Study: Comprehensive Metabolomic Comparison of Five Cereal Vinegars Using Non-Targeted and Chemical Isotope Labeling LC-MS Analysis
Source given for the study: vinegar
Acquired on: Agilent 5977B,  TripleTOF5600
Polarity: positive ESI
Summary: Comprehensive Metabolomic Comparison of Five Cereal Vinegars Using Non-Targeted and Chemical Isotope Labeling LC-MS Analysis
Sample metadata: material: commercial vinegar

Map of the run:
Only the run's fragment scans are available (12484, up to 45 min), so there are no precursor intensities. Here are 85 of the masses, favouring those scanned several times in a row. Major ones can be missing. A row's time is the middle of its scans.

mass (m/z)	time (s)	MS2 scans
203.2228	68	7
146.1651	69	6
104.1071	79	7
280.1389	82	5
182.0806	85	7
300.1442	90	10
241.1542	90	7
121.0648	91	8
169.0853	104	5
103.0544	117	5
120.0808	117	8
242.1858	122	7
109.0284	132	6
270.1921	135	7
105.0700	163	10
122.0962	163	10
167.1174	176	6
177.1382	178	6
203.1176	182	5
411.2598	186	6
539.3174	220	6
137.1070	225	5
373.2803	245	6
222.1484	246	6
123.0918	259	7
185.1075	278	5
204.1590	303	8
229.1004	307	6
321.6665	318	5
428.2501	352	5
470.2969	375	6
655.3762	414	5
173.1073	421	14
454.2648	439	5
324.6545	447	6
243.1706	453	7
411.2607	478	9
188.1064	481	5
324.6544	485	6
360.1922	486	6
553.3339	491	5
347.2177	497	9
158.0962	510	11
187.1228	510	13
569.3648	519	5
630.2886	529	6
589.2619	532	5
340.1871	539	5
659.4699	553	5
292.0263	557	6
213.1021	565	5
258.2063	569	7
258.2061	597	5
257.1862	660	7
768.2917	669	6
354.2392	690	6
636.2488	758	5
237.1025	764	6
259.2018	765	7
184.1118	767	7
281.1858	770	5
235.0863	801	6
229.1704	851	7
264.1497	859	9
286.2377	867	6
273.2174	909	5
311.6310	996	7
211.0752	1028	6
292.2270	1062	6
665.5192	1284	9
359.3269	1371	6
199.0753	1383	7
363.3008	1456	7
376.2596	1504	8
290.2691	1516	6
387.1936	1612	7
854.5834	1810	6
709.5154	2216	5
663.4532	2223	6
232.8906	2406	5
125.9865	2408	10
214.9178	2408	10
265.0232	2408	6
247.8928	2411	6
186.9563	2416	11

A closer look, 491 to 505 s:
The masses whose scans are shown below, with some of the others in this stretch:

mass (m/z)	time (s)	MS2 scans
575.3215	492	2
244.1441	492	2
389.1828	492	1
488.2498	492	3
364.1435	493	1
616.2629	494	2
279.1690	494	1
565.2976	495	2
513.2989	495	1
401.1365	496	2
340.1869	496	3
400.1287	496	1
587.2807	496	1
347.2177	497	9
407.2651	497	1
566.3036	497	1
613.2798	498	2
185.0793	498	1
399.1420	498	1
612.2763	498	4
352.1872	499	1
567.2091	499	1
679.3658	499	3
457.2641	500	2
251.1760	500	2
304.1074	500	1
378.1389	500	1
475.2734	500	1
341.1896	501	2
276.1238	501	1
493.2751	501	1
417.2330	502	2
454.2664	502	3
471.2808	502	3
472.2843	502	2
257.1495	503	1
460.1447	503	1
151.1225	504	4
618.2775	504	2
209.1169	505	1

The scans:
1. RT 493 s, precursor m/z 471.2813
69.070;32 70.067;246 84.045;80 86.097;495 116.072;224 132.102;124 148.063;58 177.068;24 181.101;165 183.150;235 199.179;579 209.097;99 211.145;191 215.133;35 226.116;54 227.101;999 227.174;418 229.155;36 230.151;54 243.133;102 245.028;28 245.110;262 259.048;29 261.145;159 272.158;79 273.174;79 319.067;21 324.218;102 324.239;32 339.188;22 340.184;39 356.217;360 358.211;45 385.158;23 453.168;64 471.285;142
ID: Likely formula C22H38N4O7 ([M+H]+, ion C22H39N4O7+). (p = 0.96)

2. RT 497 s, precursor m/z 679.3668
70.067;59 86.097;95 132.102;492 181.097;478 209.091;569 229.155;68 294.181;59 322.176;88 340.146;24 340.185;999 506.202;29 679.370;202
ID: Composition C32H51N6O10+; not identified further. (p = 0.98) Likely class: Polypeptides.

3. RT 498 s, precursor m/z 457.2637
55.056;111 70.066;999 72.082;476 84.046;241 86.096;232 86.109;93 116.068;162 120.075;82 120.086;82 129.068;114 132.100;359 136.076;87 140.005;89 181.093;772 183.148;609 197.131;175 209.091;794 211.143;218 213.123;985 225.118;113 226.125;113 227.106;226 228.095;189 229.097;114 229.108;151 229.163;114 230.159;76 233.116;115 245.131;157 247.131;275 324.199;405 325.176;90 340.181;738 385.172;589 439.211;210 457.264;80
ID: Ion formula probably C21H37N4O7+. The call may need more than this one scan. (p = 0.57)

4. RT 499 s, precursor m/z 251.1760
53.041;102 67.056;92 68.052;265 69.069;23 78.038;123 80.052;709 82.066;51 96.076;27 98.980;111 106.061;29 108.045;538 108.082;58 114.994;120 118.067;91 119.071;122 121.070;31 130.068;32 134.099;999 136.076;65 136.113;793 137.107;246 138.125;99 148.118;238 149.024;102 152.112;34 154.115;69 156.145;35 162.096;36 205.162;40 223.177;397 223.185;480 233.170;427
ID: Low-mass fragments fit 137.107 C8H13N2+, 136.113 C9H14N+, 108.082 C7H10N+, 108.045 C6H6NO+, 82.066 C5H8N+.

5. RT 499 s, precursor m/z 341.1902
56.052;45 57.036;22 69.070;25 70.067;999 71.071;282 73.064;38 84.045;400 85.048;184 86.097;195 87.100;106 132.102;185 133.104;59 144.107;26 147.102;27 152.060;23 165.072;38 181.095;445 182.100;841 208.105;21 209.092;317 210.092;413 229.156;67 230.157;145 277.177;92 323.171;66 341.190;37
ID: Ion formula probably C16H26N3O5+. What was isolated is the M+1 isotope of that ion.

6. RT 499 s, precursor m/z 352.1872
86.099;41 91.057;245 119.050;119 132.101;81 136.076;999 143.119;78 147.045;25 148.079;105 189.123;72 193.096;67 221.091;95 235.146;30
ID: Tentatively Tyr-Gly-Leu, CC(C)CC(NC(=O)CNC(=O)C(N)Cc1ccc(O)cc1)C(=O)O or a related isomer (C17H25N3O5, [M+H]+). (p = 0.52).
Structure candidates for C17H25N3O5 [M+H]+, most likely first:
  Tyr-Gly-Leu, CC(C)CC(NC(=O)CNC(=O)C(N)Cc1ccc(O)cc1)C(=O)O 24%
  Tyr-Gly-Ile, CCC(C)C(NC(=O)CNC(=O)C(N)Cc1ccc(O)cc1)C(=O)O 7%
  none of these 69%

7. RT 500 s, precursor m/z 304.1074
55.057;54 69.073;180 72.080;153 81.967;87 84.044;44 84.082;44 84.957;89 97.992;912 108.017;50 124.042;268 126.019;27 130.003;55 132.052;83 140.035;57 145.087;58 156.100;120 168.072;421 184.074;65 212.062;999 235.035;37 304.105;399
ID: Low-mass fragments fit 72.080 C4H10N+.

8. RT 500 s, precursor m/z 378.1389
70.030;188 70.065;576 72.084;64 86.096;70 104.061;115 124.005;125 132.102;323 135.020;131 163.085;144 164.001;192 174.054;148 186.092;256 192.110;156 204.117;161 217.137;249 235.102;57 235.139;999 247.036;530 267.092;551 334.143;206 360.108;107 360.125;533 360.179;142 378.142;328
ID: Low-mass fragments fit 86.096 C5H12N+, 70.065 C4H8N+, 70.030 C3H4NO+. Commonly read as 70.065 (proline immonium), though other structures fit.

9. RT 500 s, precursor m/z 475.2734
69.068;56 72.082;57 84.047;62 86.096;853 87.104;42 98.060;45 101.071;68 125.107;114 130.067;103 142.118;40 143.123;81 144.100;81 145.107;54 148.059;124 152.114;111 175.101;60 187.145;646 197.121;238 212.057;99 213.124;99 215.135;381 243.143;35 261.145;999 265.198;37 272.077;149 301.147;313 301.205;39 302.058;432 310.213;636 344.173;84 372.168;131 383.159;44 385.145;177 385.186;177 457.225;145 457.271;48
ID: Ion formula probably C21H39N4O8+. This scan alone may not settle the call. (p = 0.54)

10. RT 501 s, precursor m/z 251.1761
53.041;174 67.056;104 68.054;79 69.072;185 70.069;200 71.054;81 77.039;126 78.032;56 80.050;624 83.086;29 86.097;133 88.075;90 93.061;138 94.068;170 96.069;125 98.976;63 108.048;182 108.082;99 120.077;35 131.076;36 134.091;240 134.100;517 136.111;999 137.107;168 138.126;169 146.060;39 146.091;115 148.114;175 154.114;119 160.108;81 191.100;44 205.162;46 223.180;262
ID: Low-mass fragments fit 137.107 C8H13N2+, 88.075 C4H10NO+, 86.097 C5H12N+, 80.050 C5H6N+, 77.039 C6H5+.

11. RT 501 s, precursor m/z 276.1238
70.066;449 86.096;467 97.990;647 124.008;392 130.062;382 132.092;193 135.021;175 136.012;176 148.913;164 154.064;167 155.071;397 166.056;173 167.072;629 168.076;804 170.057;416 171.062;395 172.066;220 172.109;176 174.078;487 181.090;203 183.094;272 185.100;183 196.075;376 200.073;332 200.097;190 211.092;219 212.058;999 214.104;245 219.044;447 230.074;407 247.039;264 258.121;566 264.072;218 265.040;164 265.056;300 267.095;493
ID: Low-mass fragments fit 86.096 C5H12N+, 70.066 C4H8N+. Commonly read as 86.096 (leucine or isoleucine immonium), 70.066 (proline immonium), though other structures fit.

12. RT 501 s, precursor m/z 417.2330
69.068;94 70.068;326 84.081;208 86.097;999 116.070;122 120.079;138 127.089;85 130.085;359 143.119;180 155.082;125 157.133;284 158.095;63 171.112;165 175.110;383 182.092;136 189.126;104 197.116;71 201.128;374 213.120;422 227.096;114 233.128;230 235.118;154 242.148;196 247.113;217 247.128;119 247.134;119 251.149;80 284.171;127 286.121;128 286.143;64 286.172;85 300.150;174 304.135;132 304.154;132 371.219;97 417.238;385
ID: Ion formula probably C18H33N4O7+. The call may need more than this one scan. (p = 0.58)

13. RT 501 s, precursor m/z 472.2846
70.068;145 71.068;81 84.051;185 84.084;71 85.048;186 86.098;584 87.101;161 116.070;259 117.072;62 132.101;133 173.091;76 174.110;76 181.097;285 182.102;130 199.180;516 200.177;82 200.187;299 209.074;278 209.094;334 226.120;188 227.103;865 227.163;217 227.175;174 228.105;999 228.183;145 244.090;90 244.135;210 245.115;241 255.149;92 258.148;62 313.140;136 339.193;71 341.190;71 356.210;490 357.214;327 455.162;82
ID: Likely formula C22H38N4O7 ([M+H]+, ion C22H39N4O7+). What was isolated is the M+1 isotope of that ion. (p = 0.87)

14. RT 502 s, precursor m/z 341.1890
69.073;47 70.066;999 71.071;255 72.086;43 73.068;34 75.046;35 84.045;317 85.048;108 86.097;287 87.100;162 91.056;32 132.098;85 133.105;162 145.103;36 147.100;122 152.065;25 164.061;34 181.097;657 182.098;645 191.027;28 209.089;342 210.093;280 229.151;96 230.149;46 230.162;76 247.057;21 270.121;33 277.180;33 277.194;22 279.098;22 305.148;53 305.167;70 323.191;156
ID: Composition C16H26N3O5+; not identified further. What was isolated is the M+1 isotope of that ion. (p = 0.93)

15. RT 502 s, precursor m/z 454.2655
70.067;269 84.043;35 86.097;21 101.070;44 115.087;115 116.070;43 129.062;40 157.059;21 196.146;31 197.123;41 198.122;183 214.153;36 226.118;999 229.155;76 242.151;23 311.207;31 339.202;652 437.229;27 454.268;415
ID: Likely formula C21H35N5O6 ([M+H]+, ion C21H36N5O6+). (p = 1.00). Likely class: Polypeptides.
Structure candidates for C21H35N5O6 [M+H]+, most likely first:
  CCC(C)C(NC(=O)C(CCC(N)=O)NC(=O)C1CCCN1)C(=O)N1CCCC1C(=O)O (in silico) 6%
  CC(C)CC(NC(=O)C(CCC(N)=O)NC(=O)C1CCCN1)C(=O)N1CCCC1C(=O)O (in silico) 6%
  none of these 88%

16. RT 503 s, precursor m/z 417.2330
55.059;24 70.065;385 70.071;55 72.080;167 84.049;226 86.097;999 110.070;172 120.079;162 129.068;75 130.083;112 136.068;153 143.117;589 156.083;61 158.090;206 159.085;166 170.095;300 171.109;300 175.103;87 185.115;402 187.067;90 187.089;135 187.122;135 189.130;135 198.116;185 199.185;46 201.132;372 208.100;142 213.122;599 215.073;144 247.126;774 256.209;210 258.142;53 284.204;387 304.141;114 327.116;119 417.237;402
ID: Low-mass fragments fit 86.097 C5H12N+, 72.080 C4H10N+, 70.065 C4H8N+. Commonly read as 86.097 (leucine or isoleucine immonium), 70.065 (proline immonium), though other structures fit.

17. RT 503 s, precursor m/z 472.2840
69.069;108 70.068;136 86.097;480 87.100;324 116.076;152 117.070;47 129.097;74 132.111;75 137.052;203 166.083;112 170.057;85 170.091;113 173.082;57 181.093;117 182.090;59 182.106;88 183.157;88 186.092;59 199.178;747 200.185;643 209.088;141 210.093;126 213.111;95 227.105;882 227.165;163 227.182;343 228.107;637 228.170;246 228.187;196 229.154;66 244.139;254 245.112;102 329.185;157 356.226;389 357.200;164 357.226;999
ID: Likely formula C22H38N4O7 ([M+H]+, ion C22H39N4O7+). What was isolated is the M+1 isotope of that ion. (p = 0.86)

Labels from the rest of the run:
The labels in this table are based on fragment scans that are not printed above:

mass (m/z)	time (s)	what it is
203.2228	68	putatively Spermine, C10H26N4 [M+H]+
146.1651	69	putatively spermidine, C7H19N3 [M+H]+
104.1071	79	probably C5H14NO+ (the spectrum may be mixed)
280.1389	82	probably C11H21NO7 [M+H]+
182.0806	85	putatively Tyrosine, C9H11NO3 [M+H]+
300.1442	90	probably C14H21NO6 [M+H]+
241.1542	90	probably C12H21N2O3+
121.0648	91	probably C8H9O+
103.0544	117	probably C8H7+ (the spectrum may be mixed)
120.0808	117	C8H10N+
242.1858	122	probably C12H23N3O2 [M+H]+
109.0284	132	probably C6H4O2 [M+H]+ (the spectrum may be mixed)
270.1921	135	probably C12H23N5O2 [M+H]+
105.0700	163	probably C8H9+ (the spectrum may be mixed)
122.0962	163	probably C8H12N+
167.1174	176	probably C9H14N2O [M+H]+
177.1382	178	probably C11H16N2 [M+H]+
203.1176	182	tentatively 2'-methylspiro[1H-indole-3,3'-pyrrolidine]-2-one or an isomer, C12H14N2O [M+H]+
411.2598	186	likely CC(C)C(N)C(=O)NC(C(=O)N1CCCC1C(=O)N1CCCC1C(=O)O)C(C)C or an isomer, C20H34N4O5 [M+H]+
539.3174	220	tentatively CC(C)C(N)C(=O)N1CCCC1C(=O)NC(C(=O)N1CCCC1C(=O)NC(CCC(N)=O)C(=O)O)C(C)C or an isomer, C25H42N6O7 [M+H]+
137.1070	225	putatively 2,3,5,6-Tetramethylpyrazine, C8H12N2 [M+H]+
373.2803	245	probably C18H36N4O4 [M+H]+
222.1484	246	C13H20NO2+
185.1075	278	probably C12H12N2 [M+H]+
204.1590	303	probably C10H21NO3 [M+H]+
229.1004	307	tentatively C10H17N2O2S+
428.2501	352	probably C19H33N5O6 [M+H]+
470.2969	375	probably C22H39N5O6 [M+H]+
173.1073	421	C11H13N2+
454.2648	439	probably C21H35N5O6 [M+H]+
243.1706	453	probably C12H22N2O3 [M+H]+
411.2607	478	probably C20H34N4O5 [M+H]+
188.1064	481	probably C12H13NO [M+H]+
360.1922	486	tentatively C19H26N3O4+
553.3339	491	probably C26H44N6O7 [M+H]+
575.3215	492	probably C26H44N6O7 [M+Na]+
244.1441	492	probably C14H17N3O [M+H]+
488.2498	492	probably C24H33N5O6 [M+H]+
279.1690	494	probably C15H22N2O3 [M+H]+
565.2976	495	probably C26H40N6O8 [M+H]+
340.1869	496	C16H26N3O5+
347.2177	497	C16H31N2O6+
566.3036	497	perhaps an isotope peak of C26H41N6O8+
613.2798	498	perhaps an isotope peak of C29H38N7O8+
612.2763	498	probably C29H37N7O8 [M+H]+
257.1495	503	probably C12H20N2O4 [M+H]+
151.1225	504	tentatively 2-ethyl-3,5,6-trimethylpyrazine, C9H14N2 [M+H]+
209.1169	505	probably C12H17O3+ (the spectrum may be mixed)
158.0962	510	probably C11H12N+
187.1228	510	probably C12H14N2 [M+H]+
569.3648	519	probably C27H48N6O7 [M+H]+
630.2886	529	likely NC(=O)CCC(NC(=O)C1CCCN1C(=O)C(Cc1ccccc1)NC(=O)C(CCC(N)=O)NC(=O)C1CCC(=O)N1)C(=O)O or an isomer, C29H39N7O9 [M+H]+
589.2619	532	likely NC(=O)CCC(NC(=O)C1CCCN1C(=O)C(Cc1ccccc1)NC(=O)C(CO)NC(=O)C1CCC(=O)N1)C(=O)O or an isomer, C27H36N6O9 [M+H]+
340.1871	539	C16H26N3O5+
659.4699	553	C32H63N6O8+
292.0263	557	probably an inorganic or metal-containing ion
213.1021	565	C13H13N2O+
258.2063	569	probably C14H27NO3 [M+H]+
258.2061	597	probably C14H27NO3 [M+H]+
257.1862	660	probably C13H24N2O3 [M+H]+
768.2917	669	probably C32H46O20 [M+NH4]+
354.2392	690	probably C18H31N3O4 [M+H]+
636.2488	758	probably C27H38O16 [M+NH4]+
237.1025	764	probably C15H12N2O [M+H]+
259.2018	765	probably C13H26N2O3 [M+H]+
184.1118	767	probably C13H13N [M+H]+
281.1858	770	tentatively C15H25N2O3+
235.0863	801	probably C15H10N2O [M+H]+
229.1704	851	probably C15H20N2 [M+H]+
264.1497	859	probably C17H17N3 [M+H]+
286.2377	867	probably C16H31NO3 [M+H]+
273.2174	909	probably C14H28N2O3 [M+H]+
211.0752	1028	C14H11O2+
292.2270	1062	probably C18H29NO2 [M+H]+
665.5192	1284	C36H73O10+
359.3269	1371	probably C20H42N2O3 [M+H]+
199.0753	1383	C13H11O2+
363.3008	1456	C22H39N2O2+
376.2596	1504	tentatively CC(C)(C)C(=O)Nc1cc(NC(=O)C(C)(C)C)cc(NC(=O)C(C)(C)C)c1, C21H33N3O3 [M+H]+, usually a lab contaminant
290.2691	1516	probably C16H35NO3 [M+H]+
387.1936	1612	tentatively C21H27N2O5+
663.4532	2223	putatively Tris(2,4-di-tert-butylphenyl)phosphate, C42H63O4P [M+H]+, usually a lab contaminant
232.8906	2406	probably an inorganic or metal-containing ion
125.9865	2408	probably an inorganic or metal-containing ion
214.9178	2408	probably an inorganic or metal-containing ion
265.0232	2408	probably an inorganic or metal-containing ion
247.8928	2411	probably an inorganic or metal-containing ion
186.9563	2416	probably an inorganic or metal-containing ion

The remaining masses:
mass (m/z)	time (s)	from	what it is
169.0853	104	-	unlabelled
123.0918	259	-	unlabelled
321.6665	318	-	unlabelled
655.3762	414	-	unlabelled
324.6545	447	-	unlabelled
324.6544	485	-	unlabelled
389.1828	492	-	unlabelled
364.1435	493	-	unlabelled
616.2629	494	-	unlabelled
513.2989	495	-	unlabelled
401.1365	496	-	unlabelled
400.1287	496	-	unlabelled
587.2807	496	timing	probably [M+Na]+ of the molecule that gives 565.2976 (C26H40N6O8)
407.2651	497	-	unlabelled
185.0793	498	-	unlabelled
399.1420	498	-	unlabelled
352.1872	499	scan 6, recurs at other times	tentatively Tyr-Gly-Leu or an isomer, C17H25N3O5 [M+H]+ (perhaps background, or a peak's tail)
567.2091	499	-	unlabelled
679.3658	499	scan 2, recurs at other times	C32H51N6O10+ (perhaps background, or a peak's tail)
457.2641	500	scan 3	tentatively C21H37N4O7+
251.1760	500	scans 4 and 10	unlabelled
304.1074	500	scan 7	unlabelled
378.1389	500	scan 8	unlabelled
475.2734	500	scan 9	tentatively C21H39N4O8+
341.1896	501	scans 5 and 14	perhaps an isotope peak of C16H26N3O5+
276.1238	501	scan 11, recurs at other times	unlabelled (perhaps background, or a peak's tail)
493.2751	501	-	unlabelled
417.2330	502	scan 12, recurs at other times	tentatively C18H33N4O7+ (perhaps background, or a peak's tail)
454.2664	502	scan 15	probably C21H35N5O6 [M+H]+
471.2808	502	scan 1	probably C22H38N4O7 [M+H]+
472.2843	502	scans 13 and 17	perhaps an isotope peak of C22H39N4O7+
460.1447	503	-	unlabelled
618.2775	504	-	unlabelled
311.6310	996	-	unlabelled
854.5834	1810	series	likely a PEG-type polymer or detergent, one of a series 44.026 Da apart in neutral mass
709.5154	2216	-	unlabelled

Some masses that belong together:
- At 495 s, 2 masses probably come from one molecule, C26H40N6O8: 565.2976 [M+H]+ and 587.2807 [M+Na]+.